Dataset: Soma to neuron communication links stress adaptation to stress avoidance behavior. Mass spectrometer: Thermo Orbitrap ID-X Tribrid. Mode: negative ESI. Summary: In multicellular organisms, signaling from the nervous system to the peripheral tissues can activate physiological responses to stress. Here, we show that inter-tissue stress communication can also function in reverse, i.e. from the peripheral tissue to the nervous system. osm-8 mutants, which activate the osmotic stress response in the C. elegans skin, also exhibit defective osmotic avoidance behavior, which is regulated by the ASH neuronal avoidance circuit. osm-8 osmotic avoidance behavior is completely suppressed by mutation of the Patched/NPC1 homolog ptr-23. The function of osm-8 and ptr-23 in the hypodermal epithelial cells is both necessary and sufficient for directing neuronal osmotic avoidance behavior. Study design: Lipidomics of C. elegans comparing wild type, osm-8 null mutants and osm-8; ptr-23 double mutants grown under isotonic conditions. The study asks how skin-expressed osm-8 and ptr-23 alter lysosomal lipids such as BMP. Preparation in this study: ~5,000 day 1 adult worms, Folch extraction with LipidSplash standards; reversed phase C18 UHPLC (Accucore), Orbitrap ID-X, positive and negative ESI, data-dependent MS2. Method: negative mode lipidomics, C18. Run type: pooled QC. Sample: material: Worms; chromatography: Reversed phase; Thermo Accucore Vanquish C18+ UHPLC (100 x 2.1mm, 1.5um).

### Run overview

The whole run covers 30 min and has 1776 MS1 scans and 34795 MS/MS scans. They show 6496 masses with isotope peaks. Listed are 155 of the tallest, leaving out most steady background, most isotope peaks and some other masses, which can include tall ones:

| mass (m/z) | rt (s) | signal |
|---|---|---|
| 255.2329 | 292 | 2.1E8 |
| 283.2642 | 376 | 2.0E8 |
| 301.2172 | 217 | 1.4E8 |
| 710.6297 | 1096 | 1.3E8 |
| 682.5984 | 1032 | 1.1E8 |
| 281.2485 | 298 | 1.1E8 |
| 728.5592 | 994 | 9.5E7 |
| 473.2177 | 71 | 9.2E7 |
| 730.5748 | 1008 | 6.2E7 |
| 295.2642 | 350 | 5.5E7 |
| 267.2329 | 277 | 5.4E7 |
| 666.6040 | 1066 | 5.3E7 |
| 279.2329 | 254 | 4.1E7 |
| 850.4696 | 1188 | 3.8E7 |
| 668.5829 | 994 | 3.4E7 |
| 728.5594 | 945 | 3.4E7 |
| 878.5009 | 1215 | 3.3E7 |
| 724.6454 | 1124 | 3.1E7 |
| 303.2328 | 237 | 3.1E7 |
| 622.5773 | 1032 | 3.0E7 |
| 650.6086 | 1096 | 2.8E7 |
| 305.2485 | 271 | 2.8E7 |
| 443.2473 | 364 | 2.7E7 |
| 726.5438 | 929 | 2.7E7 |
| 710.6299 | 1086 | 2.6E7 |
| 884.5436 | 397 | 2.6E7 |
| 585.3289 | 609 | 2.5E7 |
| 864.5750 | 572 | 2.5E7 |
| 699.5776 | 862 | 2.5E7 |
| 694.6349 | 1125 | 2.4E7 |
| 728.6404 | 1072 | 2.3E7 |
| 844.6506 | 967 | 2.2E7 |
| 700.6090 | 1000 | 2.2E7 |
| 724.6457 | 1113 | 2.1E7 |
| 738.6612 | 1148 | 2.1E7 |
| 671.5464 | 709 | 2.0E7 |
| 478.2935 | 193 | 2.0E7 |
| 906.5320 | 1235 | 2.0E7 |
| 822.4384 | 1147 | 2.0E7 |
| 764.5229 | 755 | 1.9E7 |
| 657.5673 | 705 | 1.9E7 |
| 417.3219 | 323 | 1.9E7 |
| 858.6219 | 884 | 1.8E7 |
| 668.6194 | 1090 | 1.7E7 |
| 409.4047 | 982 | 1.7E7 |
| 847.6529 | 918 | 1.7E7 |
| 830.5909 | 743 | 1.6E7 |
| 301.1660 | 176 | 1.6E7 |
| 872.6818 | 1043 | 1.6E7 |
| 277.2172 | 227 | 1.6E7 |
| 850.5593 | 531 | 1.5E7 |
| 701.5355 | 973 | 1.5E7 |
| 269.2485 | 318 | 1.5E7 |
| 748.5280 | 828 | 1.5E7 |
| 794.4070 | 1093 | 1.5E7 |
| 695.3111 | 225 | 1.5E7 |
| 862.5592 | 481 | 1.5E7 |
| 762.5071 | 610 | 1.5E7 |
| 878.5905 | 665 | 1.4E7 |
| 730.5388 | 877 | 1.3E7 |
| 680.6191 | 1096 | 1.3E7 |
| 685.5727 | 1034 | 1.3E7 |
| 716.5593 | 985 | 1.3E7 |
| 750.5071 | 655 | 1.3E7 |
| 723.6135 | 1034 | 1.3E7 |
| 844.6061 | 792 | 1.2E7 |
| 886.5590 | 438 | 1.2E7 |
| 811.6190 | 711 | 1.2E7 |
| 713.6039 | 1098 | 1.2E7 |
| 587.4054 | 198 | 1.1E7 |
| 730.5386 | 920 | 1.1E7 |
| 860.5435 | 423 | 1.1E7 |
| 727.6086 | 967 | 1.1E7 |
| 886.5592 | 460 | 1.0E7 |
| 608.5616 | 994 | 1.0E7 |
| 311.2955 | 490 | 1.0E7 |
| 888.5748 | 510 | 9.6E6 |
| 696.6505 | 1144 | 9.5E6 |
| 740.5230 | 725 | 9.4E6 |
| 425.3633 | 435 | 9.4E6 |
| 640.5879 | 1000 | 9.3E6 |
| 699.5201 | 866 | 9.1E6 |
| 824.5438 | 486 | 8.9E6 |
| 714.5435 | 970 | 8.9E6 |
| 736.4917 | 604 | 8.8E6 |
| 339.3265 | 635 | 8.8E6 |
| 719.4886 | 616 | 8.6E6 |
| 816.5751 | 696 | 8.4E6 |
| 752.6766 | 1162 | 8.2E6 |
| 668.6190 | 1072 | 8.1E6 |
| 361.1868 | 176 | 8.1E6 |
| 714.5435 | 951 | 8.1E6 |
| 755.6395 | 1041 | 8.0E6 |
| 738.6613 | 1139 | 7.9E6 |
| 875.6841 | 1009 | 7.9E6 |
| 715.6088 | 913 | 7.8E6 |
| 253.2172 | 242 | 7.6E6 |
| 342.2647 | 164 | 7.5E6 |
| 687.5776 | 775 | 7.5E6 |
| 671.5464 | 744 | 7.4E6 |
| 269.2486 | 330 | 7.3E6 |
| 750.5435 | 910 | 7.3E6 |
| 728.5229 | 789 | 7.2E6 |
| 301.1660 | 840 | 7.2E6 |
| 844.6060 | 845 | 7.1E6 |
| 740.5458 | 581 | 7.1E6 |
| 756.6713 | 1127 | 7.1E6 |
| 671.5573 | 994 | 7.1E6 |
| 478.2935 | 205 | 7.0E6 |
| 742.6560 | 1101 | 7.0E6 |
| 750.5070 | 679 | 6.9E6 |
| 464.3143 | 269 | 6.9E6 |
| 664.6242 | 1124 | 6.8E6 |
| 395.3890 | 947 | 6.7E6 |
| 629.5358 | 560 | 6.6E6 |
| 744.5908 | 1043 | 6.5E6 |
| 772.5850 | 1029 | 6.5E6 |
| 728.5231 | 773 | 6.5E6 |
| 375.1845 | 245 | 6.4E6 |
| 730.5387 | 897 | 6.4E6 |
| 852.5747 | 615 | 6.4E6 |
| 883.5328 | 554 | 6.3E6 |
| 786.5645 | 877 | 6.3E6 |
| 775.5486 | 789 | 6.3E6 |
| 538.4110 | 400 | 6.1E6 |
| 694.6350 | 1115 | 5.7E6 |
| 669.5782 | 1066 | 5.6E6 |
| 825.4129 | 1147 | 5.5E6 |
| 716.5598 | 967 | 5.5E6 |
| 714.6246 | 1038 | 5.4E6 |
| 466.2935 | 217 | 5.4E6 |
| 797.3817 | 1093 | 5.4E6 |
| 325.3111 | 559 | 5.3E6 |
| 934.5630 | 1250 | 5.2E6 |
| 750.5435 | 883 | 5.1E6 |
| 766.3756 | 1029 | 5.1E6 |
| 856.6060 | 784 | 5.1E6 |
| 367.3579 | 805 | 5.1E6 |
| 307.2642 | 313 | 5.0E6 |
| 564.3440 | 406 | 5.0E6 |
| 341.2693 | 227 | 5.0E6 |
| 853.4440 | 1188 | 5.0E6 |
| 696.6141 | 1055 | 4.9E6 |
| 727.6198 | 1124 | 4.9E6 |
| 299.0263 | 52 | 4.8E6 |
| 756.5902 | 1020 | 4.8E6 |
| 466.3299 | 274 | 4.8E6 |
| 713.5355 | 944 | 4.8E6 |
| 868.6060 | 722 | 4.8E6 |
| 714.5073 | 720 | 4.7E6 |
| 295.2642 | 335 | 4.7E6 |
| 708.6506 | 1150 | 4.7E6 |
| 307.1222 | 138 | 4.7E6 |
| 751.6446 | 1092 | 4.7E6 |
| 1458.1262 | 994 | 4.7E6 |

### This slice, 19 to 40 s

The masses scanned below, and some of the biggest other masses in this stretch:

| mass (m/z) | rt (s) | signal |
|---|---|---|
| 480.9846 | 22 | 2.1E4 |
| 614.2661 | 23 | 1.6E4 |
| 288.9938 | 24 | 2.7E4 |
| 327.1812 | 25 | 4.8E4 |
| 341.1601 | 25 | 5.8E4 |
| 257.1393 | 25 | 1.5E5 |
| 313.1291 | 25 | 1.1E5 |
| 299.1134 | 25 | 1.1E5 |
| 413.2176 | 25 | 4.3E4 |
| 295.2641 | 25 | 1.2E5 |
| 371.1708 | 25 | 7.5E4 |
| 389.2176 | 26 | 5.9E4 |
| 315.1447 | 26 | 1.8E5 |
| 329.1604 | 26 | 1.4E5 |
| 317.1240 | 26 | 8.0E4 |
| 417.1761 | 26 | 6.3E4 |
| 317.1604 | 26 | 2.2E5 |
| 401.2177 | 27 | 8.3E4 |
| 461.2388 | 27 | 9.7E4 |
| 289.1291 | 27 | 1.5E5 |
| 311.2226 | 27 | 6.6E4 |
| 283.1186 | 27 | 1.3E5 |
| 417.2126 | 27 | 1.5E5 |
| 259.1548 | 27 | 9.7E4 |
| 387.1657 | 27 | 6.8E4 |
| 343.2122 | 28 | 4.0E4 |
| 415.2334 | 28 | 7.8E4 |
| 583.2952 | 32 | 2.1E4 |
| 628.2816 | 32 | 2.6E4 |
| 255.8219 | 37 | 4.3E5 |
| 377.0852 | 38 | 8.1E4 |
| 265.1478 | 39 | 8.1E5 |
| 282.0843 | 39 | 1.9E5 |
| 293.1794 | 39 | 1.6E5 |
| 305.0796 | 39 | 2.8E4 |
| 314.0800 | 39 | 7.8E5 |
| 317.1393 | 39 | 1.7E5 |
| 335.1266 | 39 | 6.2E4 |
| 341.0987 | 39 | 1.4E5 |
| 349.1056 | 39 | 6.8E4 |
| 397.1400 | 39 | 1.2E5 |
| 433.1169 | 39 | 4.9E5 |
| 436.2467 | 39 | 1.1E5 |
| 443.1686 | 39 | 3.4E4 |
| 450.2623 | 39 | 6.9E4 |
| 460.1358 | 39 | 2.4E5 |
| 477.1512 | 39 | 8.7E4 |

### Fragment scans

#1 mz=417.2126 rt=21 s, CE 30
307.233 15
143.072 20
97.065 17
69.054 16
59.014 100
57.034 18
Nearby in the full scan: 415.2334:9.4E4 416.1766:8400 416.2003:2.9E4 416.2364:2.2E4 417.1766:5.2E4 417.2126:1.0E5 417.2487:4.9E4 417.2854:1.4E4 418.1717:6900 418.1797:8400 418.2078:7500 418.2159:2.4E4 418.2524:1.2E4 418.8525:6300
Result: The ion is C20H33O9-. Confidence 0.95.
Fragment ions:
  m/z 143.072 C7H11O3-
  m/z 97.065 C6H9O-
  m/z 59.014 C2H3O2-
  m/z 57.034 C3H5O-

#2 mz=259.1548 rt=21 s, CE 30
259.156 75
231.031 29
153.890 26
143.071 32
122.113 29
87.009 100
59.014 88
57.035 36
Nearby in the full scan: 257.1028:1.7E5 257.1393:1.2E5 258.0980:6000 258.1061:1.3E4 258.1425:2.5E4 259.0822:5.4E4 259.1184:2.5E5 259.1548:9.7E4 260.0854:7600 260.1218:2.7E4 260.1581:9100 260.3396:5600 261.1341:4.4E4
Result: The ion is C13H23O5-. Confidence 0.99.
Fragment ions:
  m/z 259.156 C13H23O5- (precursor)
  m/z 143.071 C7H11O3-
  m/z 87.009 C3H3O3-
  m/z 59.014 C2H3O2-
  m/z 57.035 C3H5O-

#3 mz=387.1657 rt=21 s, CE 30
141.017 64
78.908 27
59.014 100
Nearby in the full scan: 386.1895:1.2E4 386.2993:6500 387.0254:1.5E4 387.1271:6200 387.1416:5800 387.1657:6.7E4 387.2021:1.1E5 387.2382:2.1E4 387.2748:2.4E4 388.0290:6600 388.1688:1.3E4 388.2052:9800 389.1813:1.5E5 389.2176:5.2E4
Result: The ion is C18H27O9-. Confidence 0.91.
Fragment ions:
  m/z 59.014 C2H3O2-

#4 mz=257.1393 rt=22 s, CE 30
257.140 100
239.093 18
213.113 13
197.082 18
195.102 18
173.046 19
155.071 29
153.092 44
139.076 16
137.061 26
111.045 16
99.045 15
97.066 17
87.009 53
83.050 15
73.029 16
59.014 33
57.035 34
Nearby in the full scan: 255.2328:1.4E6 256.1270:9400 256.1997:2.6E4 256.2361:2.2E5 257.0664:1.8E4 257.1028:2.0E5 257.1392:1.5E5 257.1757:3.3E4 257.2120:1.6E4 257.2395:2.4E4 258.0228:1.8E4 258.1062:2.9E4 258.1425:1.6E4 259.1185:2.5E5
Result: The ion is C13H21O5-. Confidence 0.99.
Fragment ions:
  m/z 257.140 C13H21O5- (precursor)
  m/z 213.113 C11H17O4- (loss of C2H4O)
  m/z 197.082 C10H13O4- (loss of C3H8O)
  m/z 195.102 C11H15O3- (loss of C2H6O2)
  m/z 173.046 C7H9O5- (loss of C6H12)
  m/z 155.071 C8H11O3-
  m/z 153.092 C9H13O2-
  m/z 139.076 C8H11O2-
  m/z 137.061 C8H9O2-
  m/z 111.045 C6H7O2-
  m/z 99.045 C5H7O2-
  m/z 97.066 C6H9O-
  m/z 87.009 C3H3O3-
  m/z 83.050 C5H7O-
  m/z 73.029 C3H5O2-
  m/z 59.014 C2H3O2-
  m/z 57.035 C3H5O-

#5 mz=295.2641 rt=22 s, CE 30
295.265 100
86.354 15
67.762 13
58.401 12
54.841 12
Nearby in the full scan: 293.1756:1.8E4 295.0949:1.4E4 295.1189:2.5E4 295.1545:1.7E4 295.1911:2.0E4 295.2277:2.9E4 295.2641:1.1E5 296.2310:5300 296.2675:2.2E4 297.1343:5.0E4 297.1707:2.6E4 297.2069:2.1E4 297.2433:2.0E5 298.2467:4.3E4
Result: Best ion formula, uncertain: C19H35O2-. A better scan would help confirm this.

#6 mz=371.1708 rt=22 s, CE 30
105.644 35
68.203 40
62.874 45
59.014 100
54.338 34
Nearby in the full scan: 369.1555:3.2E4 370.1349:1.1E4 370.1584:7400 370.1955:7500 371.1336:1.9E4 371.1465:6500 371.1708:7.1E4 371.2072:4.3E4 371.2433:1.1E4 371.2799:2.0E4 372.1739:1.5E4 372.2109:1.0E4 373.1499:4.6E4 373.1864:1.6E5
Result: The ion is C18H27O8-. A better scan would help confirm this. Some main peaks are unassigned, so the spectrum may be mixed. The spectrum may be mixed.

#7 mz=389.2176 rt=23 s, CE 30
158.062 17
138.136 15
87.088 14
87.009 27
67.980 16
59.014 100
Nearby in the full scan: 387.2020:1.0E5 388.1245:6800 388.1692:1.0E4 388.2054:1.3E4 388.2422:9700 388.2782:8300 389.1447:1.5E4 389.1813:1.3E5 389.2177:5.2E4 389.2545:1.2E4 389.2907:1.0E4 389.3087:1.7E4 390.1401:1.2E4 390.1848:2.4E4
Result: The ion is C19H33O8-. A better scan would help confirm this. Confidence 0.94. The spectrum may be mixed.
Fragment ions:
  m/z 87.009 C3H3O3-
  m/z 59.014 C2H3O2-

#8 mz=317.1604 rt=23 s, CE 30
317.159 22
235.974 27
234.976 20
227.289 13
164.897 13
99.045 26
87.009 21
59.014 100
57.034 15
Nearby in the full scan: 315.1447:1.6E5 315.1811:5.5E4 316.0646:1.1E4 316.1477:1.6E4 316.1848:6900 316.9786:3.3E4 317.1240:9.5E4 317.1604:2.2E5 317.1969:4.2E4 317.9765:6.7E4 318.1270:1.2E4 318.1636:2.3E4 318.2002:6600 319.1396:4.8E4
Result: Best ion formula, uncertain: C15H25O7-. Confidence 0.84.
Fragment ions:
  m/z 317.159 C15H25O7- (precursor)
  m/z 99.045 C5H7O2-
  m/z 87.009 C3H3O3-
  m/z 59.014 C2H3O2-
  m/z 57.034 C3H5O-

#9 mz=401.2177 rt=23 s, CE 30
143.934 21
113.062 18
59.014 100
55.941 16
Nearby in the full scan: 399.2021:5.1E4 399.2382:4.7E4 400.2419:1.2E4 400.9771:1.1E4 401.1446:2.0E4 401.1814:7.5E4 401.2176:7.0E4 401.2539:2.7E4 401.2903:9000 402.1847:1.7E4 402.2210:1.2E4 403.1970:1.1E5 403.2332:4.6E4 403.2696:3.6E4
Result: The ion is C20H33O8-. Confidence 0.93.
Fragment ions:
  m/z 113.062 C6H9O2-
  m/z 59.014 C2H3O2-

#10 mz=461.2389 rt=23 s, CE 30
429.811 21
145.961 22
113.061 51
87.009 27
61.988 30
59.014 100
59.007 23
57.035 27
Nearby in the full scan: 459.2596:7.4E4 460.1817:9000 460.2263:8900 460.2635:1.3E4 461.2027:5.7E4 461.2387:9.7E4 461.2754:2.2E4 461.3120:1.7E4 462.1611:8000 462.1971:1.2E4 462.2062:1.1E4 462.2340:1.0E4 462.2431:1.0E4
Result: The ion is C22H37O10-. A better scan would help confirm this. Confidence 0.94. The spectrum may be mixed.
Fragment ions:
  m/z 113.061 C6H9O2-
  m/z 87.009 C3H3O3-
  m/z 59.014 C2H3O2-
  m/z 57.035 C3H5O-

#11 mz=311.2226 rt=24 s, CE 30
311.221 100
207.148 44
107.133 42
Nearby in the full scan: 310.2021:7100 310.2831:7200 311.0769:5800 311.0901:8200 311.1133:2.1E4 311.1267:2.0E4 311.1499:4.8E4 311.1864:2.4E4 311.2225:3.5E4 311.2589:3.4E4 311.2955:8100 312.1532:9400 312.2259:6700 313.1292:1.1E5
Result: Best ion formula, uncertain: C18H31O4-. A better scan would help confirm this. The spectrum may be mixed.

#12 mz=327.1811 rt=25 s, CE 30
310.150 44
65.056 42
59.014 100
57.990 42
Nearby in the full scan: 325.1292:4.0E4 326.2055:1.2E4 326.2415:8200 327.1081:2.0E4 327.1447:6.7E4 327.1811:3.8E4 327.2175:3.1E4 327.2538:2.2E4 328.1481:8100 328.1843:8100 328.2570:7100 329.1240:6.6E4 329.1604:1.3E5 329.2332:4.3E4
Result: Best ion formula, uncertain: C17H27O6-. The spectrum may be mixed.

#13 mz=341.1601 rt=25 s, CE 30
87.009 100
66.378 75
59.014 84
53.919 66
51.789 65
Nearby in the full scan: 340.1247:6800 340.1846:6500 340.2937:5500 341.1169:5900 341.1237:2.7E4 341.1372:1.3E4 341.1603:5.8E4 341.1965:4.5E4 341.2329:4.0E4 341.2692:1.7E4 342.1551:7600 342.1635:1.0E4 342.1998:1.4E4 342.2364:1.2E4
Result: The ion is C17H25O7-. Some main peaks are unassigned, so the spectrum may be mixed. The spectrum may be mixed.

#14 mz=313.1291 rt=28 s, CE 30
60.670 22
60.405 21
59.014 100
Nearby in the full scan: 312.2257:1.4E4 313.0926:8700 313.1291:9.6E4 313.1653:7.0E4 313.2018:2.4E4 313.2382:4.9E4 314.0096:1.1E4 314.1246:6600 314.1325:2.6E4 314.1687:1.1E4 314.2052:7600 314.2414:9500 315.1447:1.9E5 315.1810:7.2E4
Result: Best ion formula, uncertain: C15H21O7-. A better scan would help confirm this. Confidence 0.83. The spectrum may be mixed.
Fragment ions:
  m/z 59.014 C2H3O2-

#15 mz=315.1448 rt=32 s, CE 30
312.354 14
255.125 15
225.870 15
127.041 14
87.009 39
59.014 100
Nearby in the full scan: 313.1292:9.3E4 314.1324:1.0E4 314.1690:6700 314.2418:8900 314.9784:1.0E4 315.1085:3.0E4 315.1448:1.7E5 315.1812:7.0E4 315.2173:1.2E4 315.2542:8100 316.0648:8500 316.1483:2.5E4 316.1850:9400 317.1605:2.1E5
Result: Best ion formula, uncertain: C15H23O7-. A better scan would help confirm this. Confidence 0.77.
Fragment ions:
  m/z 255.125 C13H19O5- (loss of C2H4O2)
  m/z 127.041 C6H7O3-
  m/z 87.009 C3H3O3-
  m/z 59.014 C2H3O2-

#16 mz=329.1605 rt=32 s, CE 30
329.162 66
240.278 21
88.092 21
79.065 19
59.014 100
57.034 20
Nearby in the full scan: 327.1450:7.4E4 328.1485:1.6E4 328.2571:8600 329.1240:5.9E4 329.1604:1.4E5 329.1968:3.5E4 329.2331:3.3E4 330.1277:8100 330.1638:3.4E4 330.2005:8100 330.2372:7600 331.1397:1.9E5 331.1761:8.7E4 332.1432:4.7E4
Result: Best ion formula, uncertain: C16H25O7-. Confidence 0.54.
Fragment ions:
  m/z 329.162 C16H25O7- (precursor)
  m/z 59.014 C2H3O2-
  m/z 57.034 C3H5O-

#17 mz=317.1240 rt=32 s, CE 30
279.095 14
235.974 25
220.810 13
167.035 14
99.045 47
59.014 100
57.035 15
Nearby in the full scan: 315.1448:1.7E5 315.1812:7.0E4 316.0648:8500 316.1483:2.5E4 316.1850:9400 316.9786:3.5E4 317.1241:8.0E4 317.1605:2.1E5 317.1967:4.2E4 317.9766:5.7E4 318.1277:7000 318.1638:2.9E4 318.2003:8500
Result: The ion is C14H21O8-. A better scan would help confirm this. Confidence 0.93. The spectrum may be mixed.
Fragment ions:
  m/z 167.035 C8H7O4-
  m/z 99.045 C5H7O2-
  m/z 59.014 C2H3O2-
  m/z 57.035 C3H5O-

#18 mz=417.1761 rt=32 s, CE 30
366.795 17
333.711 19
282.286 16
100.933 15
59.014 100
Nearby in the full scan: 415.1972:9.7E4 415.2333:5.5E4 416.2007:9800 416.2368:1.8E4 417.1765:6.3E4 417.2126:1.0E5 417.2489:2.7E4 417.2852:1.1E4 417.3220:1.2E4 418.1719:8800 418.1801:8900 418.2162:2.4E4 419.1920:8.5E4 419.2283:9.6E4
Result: Best ion formula, uncertain: C19H29O10-. Confidence 0.79. The spectrum may be mixed.
Fragment ions:
  m/z 59.014 C2H3O2-

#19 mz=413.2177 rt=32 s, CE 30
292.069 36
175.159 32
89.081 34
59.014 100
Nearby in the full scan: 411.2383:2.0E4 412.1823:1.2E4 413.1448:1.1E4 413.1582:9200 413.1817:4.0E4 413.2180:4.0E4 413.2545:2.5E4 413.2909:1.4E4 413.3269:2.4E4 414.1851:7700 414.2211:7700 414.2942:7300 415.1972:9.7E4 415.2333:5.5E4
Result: Best ion formula, uncertain: C21H33O8-. The spectrum may be mixed.

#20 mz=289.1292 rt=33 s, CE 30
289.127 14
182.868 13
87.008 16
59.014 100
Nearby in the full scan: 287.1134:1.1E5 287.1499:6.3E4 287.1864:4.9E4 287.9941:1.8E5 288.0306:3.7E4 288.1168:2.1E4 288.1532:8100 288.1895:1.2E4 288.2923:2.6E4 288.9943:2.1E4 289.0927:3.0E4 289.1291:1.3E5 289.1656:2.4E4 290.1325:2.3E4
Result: Best ion formula, uncertain: C13H21O7-. Confidence 0.61.
Fragment ions:
  m/z 289.127 C13H21O7- (precursor)
  m/z 87.008 C3H3O3-
  m/z 59.014 C2H3O2-

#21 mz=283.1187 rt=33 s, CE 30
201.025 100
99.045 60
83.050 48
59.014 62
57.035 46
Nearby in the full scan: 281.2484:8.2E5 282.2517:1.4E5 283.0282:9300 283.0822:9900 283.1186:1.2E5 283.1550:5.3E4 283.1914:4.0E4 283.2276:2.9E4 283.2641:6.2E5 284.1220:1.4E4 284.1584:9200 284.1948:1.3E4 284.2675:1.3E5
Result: Best ion formula, uncertain: C14H19O6-. A better scan would help confirm this. Confidence 0.86. The spectrum may be mixed.
Possible structures for C14H20O6 [M-H]- (probability):
  CC1CCC(O)C=CC(=O)OC(C)C(=O)CCC(=O)O1: 0.11
  something else: 0.89
Fragment ions:
  m/z 99.045 C5H7O2-
  m/z 83.050 C5H7O-
  m/z 59.014 C2H3O2-
  m/z 57.035 C3H5O-

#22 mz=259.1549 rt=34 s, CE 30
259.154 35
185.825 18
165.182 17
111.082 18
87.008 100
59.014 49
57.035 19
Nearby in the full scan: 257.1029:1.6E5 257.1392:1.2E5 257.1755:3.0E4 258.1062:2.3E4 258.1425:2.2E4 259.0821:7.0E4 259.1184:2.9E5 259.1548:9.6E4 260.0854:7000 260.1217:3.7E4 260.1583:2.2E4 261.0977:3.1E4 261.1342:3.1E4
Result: The ion is C13H23O5-. Confidence 1.00.
Fragment ions:
  m/z 259.154 C13H23O5- (precursor)
  m/z 111.082 C7H11O-
  m/z 87.008 C3H3O3-
  m/z 59.014 C2H3O2-
  m/z 57.035 C3H5O-

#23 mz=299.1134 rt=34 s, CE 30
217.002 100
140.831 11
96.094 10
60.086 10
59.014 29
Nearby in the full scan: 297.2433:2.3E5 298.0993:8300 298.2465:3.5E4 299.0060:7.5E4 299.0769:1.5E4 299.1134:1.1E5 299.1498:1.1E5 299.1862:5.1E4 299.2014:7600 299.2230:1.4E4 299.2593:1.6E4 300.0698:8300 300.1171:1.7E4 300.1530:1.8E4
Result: The ion is C14H19O7-. This ion alone may not settle the call. Some main peaks are unassigned, so the spectrum may be mixed. The spectrum may be mixed.

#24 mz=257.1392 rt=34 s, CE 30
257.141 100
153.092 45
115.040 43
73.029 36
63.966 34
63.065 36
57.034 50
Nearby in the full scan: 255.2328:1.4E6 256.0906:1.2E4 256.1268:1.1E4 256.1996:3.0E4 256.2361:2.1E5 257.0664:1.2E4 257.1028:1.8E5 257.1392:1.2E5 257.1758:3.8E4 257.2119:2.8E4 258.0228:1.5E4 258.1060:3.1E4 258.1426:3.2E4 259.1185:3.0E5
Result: Best ion formula, uncertain: C13H21O5-. Confidence 0.88. The spectrum may be mixed.
Possible structures for C13H22O5 [M-H]- (probability):
  OCC1=CCC(C(O)OC2C(O)CCC2O)CC1: 0.09
  CC1=CC(=O)CC(C)(C)C1(O)C(O)C(O)C(C)O: 0.04
  something else: 0.87
Fragment ions:
  m/z 257.141 C13H21O5- (precursor)
  m/z 153.092 C9H13O2-
  m/z 115.040 C5H7O3-
  m/z 73.029 C3H5O2-
  m/z 57.034 C3H5O-

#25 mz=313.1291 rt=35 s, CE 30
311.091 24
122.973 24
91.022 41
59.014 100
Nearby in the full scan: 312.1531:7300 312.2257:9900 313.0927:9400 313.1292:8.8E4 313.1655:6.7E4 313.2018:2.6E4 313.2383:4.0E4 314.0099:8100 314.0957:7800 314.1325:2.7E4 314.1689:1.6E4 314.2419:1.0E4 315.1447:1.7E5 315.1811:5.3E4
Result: Best ion formula, uncertain: C15H21O7-. A better scan would help confirm this. Confidence 0.82. The spectrum may be mixed.
Fragment ions:
  m/z 59.014 C2H3O2-

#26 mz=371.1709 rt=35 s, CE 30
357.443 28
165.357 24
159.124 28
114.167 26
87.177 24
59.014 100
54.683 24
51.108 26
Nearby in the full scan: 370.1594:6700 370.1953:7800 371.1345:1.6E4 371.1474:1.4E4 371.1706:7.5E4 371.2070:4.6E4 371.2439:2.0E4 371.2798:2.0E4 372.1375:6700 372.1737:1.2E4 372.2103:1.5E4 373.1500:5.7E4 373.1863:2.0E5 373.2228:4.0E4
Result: The ion is C18H27O8-. A better scan would help confirm this. Some main peaks are unassigned, so the spectrum may be mixed. The spectrum may be mixed.

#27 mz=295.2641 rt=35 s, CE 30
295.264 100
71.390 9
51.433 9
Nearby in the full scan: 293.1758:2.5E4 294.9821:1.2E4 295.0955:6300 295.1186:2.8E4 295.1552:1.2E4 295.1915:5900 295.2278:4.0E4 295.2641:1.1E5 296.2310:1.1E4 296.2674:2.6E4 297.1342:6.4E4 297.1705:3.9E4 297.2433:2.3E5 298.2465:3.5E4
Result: Best ion formula, uncertain: C19H35O2-. A better scan would help confirm this.

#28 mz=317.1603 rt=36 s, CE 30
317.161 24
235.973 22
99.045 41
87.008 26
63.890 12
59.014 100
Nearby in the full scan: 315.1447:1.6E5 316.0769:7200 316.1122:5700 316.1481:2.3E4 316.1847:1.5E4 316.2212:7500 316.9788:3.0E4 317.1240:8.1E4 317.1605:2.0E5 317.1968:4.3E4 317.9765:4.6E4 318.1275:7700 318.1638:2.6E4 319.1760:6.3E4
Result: Best ion formula, uncertain: C15H25O7-. Confidence 0.84.
Fragment ions:
  m/z 317.161 C15H25O7- (precursor)
  m/z 99.045 C5H7O2-
  m/z 87.008 C3H3O3-
  m/z 59.014 C2H3O2-

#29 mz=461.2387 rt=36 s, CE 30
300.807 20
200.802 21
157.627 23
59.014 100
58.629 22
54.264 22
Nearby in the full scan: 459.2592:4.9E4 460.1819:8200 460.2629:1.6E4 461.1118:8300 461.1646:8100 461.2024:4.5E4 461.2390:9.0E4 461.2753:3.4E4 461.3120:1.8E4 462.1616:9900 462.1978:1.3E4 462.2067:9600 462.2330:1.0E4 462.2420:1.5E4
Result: Best ion formula, uncertain: C22H37O10-. Some main peaks are unassigned, so the spectrum may be mixed. The spectrum may be mixed.

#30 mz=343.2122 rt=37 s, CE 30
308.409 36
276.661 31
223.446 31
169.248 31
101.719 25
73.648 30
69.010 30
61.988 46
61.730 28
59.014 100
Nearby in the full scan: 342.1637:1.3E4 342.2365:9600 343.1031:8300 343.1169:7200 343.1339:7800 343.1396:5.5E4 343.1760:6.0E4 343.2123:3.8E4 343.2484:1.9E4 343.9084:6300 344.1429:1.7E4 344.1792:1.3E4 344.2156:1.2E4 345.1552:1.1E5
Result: The ion is C18H31O6-. Some main peaks are unassigned, so the spectrum may be mixed. The spectrum may be mixed.

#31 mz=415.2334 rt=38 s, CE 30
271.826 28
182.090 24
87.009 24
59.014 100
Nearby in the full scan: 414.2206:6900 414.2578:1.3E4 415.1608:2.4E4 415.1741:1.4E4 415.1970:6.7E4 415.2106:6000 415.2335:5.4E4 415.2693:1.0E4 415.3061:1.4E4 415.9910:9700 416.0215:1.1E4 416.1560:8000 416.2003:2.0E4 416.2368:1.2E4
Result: The ion is C21H35O8-. Confidence 0.91.
Fragment ions:
  m/z 87.009 C3H3O3-
  m/z 59.014 C2H3O2-

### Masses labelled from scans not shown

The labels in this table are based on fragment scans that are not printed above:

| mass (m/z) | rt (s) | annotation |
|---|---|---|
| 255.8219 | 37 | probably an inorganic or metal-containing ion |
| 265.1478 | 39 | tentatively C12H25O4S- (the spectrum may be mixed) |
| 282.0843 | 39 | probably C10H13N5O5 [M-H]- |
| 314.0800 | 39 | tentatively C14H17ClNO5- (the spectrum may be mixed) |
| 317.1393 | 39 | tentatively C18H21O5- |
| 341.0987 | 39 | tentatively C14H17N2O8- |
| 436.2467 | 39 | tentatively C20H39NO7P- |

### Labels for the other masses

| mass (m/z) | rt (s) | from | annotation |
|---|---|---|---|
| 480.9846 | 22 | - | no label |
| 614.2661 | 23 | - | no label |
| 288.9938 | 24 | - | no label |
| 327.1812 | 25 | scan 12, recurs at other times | tentatively C17H27O6- (the spectrum may be mixed) (perhaps background, or a peak's tail) |
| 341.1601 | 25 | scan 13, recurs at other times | probably C17H25O7- (the spectrum may be mixed) (perhaps background, or a peak's tail) |
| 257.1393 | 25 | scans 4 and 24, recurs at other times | C13H21O5- (perhaps background, or a peak's tail) |
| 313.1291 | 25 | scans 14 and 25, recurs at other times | tentatively C15H21O7- (the spectrum may be mixed) (perhaps background, or a peak's tail) |
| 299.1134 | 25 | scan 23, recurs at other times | probably C14H19O7- (the spectrum may be mixed) (perhaps background, or a peak's tail) |
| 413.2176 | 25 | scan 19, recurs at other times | tentatively C21H33O8- (the spectrum may be mixed) (perhaps background, or a peak's tail) |
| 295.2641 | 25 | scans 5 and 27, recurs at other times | tentatively C19H35O2- (perhaps background, or a peak's tail) |
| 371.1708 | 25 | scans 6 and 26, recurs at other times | probably C18H27O8- (the spectrum may be mixed) (perhaps background, or a peak's tail) |
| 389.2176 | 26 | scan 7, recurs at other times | probably C19H33O8- (the spectrum may be mixed) (perhaps background, or a peak's tail) |
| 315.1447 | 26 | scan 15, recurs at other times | tentatively C15H23O7- (perhaps background, or a peak's tail) |
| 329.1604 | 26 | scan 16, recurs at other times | tentatively C16H25O7- (perhaps background, or a peak's tail) |
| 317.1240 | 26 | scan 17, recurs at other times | probably C14H21O8- (the spectrum may be mixed) (perhaps background, or a peak's tail) |
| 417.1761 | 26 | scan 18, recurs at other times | tentatively C19H29O10- (the spectrum may be mixed) (perhaps background, or a peak's tail) |
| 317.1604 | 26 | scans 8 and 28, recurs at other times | tentatively C15H25O7- (perhaps background, or a peak's tail) |
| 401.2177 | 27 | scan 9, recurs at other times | C20H33O8- (perhaps background, or a peak's tail) |
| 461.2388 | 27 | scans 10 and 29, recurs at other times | probably C22H37O10- (the spectrum may be mixed) (perhaps background, or a peak's tail) |
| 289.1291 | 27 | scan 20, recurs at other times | tentatively C13H21O7- (perhaps background, or a peak's tail) |
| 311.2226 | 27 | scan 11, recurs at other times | tentatively C18H31O4- (the spectrum may be mixed) (perhaps background, or a peak's tail) |
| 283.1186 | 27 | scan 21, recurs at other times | tentatively C14H19O6- (the spectrum may be mixed) (perhaps background, or a peak's tail) |
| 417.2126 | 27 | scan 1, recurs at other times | C20H33O9- (perhaps background, or a peak's tail) |
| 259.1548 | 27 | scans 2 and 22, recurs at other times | C13H23O5- (perhaps background, or a peak's tail) |
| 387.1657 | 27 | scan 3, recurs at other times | C18H27O9- (perhaps background, or a peak's tail) |
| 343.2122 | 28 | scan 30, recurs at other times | probably C18H31O6- (the spectrum may be mixed) (perhaps background, or a peak's tail) |
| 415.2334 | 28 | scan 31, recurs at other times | C21H35O8- (perhaps background, or a peak's tail) |
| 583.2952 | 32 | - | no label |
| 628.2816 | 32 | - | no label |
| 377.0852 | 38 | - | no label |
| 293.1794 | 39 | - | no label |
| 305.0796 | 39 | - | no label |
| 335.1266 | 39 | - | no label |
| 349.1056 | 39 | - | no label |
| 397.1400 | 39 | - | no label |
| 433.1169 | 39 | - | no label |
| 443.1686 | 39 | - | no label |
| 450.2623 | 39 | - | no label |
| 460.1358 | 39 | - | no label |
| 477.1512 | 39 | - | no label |